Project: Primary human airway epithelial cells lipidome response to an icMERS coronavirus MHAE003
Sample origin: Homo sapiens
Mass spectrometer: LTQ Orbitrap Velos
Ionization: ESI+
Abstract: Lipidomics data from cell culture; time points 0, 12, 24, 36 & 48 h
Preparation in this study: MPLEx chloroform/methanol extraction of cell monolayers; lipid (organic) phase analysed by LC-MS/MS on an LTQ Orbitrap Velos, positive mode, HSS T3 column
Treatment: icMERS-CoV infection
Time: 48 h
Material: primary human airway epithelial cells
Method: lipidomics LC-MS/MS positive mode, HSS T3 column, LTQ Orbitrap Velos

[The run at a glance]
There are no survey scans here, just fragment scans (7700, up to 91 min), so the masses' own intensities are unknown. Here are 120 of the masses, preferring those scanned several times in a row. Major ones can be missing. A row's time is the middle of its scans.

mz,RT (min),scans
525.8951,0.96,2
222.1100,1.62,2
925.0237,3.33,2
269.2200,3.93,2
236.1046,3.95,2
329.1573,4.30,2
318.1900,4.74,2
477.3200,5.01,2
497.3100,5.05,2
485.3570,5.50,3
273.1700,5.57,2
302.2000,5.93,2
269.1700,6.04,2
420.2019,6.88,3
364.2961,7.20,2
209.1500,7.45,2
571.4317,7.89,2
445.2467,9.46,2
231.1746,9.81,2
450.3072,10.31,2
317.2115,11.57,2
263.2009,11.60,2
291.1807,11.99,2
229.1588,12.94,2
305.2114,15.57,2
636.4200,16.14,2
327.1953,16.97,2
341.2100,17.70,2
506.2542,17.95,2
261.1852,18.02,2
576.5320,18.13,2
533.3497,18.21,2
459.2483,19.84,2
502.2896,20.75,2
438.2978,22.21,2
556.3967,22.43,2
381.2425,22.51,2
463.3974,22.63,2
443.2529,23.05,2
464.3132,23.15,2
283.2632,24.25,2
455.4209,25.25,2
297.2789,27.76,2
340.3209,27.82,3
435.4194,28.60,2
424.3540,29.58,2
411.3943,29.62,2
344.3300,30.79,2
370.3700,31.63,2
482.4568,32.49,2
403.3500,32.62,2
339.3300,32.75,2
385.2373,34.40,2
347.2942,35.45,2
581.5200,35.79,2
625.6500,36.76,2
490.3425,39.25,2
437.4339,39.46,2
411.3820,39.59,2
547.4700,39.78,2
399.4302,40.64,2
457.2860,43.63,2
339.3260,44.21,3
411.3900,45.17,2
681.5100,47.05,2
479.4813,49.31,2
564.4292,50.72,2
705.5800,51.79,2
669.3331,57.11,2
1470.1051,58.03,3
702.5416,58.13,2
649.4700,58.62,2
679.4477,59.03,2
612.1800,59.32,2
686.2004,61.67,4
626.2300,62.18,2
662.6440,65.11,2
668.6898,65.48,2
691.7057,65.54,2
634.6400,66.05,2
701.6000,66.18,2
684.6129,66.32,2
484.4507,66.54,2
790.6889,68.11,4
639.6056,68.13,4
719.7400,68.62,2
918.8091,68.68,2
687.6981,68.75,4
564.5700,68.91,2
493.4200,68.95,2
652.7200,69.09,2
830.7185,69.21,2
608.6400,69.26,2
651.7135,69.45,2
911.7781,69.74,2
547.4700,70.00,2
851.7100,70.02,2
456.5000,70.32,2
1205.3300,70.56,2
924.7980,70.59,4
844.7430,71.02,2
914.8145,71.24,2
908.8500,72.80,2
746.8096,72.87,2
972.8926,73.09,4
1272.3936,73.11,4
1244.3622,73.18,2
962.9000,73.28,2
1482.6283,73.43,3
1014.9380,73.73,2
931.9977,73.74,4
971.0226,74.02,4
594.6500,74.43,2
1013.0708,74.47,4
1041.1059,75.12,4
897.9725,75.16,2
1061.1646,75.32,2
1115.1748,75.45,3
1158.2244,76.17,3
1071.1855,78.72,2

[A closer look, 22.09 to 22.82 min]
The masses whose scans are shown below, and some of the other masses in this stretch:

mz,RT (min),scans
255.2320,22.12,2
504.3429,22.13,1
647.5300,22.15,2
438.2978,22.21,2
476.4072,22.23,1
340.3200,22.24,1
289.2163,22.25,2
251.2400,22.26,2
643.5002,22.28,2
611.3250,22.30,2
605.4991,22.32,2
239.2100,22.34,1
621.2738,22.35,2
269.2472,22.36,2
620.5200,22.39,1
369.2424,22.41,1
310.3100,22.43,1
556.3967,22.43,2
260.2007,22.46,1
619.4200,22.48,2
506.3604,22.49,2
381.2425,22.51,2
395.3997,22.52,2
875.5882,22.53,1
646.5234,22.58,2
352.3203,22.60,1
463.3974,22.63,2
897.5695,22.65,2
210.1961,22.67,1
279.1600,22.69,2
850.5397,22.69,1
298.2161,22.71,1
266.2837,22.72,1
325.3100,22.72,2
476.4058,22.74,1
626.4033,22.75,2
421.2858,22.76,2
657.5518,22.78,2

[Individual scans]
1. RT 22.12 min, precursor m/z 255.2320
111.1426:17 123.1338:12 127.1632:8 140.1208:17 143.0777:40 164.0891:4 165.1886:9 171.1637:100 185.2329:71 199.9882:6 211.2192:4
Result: Ion formula probably C16H31O2+. Much of the strong signal is not assigned to this ion.

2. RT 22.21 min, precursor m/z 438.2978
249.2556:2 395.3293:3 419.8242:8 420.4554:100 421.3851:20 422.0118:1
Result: Composition C21H45NO6P+; not identified further. This scan alone may not settle the call. Much of the strong signal is not assigned to this ion.

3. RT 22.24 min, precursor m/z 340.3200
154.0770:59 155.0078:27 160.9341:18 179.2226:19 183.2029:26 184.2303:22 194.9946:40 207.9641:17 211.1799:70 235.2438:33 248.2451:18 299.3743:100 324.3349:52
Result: Ion formula probably C21H42NO2+. This scan alone may not settle the call. Much of the strong signal is not assigned to this ion.

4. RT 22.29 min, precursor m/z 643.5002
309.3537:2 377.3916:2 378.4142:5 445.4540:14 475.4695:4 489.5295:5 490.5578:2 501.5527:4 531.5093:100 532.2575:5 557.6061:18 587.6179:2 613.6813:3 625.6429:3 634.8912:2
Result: Reads as inorganic or metal-containing ion.

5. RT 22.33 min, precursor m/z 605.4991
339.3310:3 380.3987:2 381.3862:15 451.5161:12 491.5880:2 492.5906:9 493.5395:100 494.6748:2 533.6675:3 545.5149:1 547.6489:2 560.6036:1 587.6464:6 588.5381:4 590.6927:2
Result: Reads as inorganic or metal-containing ion.

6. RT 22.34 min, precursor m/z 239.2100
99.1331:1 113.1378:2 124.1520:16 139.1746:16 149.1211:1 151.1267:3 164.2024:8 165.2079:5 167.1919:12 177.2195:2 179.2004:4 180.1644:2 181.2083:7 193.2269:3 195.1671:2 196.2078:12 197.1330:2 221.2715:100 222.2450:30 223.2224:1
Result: Ion formula probably C14H27N2O+. This scan alone may not settle the call. Much of the strong signal is not assigned to this ion.

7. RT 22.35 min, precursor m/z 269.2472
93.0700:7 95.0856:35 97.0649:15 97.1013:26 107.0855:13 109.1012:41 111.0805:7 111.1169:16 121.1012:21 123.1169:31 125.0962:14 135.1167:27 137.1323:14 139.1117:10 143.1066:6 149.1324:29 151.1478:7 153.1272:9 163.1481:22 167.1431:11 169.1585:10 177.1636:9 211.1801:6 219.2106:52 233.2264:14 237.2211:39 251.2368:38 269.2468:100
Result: Composition C17H33O2+; not identified further.
Fragment ions:
  269.2468: C17H33O2+ (precursor)
  251.2368: C17H31O+ (loss of H2O)
  237.2211: C16H29O+ (loss of CH4O)
  233.2264: C17H29+ (loss of 2 H2O)
  219.2106: C16H27+
  169.1585: C11H21O+ (loss of C6H12O)
  167.1431: C11H19O+ (loss of C6H14O)
  153.1272: C10H17O+ (loss of C7H16O)
  151.1478: C11H19+ (loss of C6H14O2)
  143.1066: C8H15O2+ (loss of C9H18)
  139.1117: C9H15O+ (loss of C8H18O)
  137.1323: C10H17+ (loss of C7H16O2)
  135.1167: C10H15+
  125.0962: C8H13O+ (loss of C9H20O)
  123.1169: C9H15+ (loss of C8H18O2)
  121.1012: C9H13+
  111.1169: C8H15+ (loss of C9H18O2)
  111.0805: C7H11O+ (loss of C10H22O)
  109.1012: C8H13+ (loss of C9H20O2)
  107.0855: C8H11+
  97.1013: C7H13+ (loss of C10H20O2)
  97.0649: C6H9O+ (loss of C11H24O)
  95.0856: C7H11+ (loss of C10H22O2)
  93.0700: C7H9+

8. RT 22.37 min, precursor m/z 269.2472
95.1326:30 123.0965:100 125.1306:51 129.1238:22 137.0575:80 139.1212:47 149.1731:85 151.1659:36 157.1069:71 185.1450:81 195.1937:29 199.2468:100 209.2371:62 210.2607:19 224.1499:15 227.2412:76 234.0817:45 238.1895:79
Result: Composition C17H33O2+; not identified further. This scan alone may not settle the call. Much of the strong signal is not assigned to this ion.

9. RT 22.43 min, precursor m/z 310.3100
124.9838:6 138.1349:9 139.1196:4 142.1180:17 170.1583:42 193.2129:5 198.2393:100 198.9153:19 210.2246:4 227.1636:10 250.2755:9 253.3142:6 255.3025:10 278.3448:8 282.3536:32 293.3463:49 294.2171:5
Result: Ion formula probably C20H40NO+. Much of the strong signal is not assigned to this ion.

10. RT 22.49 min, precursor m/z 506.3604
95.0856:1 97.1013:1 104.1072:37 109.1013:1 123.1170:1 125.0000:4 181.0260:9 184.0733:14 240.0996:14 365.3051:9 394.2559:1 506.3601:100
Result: Ion C26H53NO6P+, likely [M+H]+ of C26H52NO6P; structure open. Class: Glycerophospholipids.
Fragment ions:
  506.3601: C26H53NO6P+ (precursor)
  365.3051: C23H41O3+
  240.0996: C8H19NO5P+
  184.0733: C5H15NO4P+
  181.0260: C5H10O5P+
  125.0000: C2H6O4P+
  104.1072: C5H14NO+

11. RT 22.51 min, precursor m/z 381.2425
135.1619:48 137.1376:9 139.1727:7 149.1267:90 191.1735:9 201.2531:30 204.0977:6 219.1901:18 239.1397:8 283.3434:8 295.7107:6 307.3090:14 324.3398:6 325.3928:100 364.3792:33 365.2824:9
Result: Ion formula probably C25H33O3+. This scan alone may not settle the call. Much of the strong signal is not assigned to this ion.

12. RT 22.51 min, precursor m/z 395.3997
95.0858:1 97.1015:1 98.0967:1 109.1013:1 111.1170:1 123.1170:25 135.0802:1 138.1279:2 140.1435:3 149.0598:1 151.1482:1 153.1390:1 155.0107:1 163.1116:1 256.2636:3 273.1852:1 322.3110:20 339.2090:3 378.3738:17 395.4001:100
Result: [M+H]+ of C25H50N2O; a weak lead is N-(2,2,6,6-tetramethylpiperidin-4-yl)hexadecanamide, CCCCCCCCCCCCCCCC(=O)NC1CC(C)(C)NC(C)(C)C1 or something close to it.
Fragment ions:
  395.4001: C25H51N2O+ (precursor)
  378.3738: C25H48NO+ (loss of NH3)
  322.3110: C21H40NO+ (loss of C4H11N)
  256.2636: C16H34NO+ (loss of C9H17N)
  163.1116: C11H15O+
  153.1390: C9H17N2+
  140.1435: C9H18N+
  138.1279: C9H16N+
  123.1170: C9H15+
  109.1013: C8H13+

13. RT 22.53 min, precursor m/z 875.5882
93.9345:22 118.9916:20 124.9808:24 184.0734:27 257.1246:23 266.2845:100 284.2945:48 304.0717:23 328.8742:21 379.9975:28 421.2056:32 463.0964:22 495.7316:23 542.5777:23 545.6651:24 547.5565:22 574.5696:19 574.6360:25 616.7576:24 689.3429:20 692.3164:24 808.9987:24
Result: Tentatively the lipid LPE O-16:1 (C21H44NO6P, [2M+H]+). This ion alone may not settle the call.
Fragment ions:
  547.5565: C36H71N2O+
  284.2945: C18H38NO+
  266.2845: C18H36N+
  184.0734: C5H15NO4P+

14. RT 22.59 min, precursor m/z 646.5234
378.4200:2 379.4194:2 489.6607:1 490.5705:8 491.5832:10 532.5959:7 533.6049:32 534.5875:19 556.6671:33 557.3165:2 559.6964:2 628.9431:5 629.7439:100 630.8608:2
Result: Reads as inorganic or metal-containing ion. This scan alone may not settle the call.

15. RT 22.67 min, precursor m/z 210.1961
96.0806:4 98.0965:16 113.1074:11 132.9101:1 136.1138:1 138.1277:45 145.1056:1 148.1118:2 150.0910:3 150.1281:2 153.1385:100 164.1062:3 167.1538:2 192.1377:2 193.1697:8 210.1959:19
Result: Ion C12H24N3+, likely [M+H]+ of C12H23N3; structure open.
Fragment ions:
  210.1959: C12H24N3+ (precursor)
  193.1697: C12H21N2+ (loss of NH3)
  153.1385: C9H17N2+ (loss of C3H7N)
  138.1277: C9H16N+ (loss of C3H8N2)
  113.1074: C6H13N2+ (loss of C6H11N)
  98.0965: C6H12N+ (loss of C6H12N2)
  96.0806: C6H10N+ (loss of C6H14N2)

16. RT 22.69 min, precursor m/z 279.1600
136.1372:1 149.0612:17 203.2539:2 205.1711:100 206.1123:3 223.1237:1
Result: Composition C16H23O4+; not identified further. This scan alone may not settle the call. Much of the strong signal is not assigned to this ion.

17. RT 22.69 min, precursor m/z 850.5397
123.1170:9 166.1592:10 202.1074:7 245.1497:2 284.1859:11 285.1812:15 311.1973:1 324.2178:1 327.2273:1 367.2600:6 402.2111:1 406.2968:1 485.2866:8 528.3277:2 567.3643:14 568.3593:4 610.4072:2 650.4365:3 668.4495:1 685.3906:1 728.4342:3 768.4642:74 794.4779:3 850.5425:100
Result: Fragments with one fitting formula: 166.1592 C11H20N+, 123.1170 C9H15+.

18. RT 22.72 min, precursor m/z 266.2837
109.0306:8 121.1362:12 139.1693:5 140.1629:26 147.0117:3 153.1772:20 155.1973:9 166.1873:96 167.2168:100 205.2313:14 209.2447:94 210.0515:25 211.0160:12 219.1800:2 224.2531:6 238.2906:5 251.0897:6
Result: Ion formula probably C18H36N+. This scan alone may not settle the call. Much of the strong signal is not assigned to this ion.

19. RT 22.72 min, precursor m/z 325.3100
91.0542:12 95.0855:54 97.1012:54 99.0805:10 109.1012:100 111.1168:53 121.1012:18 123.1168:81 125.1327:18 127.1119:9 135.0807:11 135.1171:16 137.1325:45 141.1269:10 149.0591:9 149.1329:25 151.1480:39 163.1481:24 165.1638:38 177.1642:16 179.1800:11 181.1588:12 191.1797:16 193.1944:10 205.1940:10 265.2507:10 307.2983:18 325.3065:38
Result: Ion C21H41O2+, likely [M+H]+ of C21H40O2; structure open.
Fragment ions:
  307.2983: C21H39O+ (loss of H2O)
  193.1944: C14H25+ (loss of C7H16O2)
  181.1588: C12H21O+ (loss of C9H20O)
  179.1800: C13H23+ (loss of C8H18O2)
  177.1642: C13H21+
  165.1638: C12H21+ (loss of C9H20O2)
  163.1481: C12H19+
  151.1480: C11H19+ (loss of C10H22O2)
  149.1329: C11H17+
  141.1269: C9H17O+ (loss of C12H24O)
  137.1325: C10H17+ (loss of C11H24O2)
  135.1171: C10H15+
  127.1119: C8H15O+ (loss of C13H26O)
  125.1327: C9H17+
  123.1168: C9H15+
  121.1012: C9H13+
  111.1168: C8H15+
  109.1012: C8H13+
  99.0805: C6H11O+
  97.1012: C7H13+
  95.0855: C7H11+
  91.0542: C7H7+

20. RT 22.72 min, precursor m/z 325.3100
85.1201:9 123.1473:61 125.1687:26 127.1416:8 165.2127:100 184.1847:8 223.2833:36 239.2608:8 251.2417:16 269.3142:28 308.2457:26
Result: Composition C21H41O2+; not identified further. This scan alone may not settle the call. Much of the strong signal is not assigned to this ion.

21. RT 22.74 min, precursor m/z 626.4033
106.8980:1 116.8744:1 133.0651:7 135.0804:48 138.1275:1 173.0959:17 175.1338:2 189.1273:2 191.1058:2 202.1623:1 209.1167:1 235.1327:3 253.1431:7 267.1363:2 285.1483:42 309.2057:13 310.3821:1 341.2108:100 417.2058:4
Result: Ion C37H56NO7+, likely [M+NH4]+ of C37H52O7; structure open.
Fragment ions:
  341.2108: C22H29O3+
  309.2057: C18H29O4+
  285.1483: C18H21O3+
  253.1431: C14H21O4+
  173.0959: C12H13O+
  135.0804: C9H11O+
  133.0651: C9H9O+

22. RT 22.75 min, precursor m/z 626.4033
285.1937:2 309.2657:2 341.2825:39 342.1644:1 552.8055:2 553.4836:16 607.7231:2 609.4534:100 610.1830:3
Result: Composition C37H56NO7+; not identified further. This scan alone may not settle the call. Much of the strong signal is not assigned to this ion.

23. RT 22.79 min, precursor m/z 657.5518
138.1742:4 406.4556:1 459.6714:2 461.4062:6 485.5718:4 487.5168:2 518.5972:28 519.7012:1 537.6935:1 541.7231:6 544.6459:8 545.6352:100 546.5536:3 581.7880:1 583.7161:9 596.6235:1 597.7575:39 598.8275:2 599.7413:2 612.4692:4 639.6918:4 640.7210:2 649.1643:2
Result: Reads as inorganic or metal-containing ion. This scan alone may not settle the call.

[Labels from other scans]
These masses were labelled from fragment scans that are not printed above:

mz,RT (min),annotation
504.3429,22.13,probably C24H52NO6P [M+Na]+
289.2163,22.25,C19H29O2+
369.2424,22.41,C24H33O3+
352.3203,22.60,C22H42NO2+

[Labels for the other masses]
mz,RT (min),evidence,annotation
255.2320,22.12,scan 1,tentatively C16H31O2+ (the spectrum may be mixed)
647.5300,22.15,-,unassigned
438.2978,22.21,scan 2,probably C21H45NO6P+ (the spectrum may be mixed)
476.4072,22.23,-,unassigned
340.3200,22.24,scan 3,tentatively C21H42NO2+ (the spectrum may be mixed)
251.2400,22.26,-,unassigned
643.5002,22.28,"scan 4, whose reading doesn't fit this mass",unassigned
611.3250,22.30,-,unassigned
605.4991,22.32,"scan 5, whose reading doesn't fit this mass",unassigned
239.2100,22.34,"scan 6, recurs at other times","tentatively C14H27N2O+ (the spectrum may be mixed) (perhaps background, or a peak's tail)"
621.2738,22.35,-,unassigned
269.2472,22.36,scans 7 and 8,C17H33O2+
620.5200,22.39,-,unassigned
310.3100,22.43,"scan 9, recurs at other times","tentatively C20H40NO+ (the spectrum may be mixed) (perhaps background, or a peak's tail)"
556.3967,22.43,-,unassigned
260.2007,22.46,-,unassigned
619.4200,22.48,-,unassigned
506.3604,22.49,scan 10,probably C26H52NO6P [M+H]+
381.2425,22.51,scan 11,tentatively C25H33O3+ (the spectrum may be mixed)
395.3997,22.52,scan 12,"tentatively N-(2,2,6,6-tetramethylpiperidin-4-yl)hexadecanamide or an isomer, C25H50N2O [M+H]+, usually a lab contaminant"
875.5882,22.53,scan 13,"tentatively LPE O-16:1, C21H44NO6P [2M+H]+"
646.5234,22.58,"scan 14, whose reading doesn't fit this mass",unassigned
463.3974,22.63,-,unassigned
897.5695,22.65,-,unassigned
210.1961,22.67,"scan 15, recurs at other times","probably C12H23N3 [M+H]+ (perhaps background, or a peak's tail)"
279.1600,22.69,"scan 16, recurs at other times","probably C16H23O4+ (the spectrum may be mixed) (perhaps background, or a peak's tail)"
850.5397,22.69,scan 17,unassigned
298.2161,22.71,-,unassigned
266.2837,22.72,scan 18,tentatively C18H36N+ (the spectrum may be mixed)
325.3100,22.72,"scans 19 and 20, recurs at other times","probably C21H40O2 [M+H]+ (perhaps background, or a peak's tail)"
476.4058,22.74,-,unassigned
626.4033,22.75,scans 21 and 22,probably C37H52O7 [M+NH4]+
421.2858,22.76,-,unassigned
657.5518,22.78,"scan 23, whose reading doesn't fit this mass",unassigned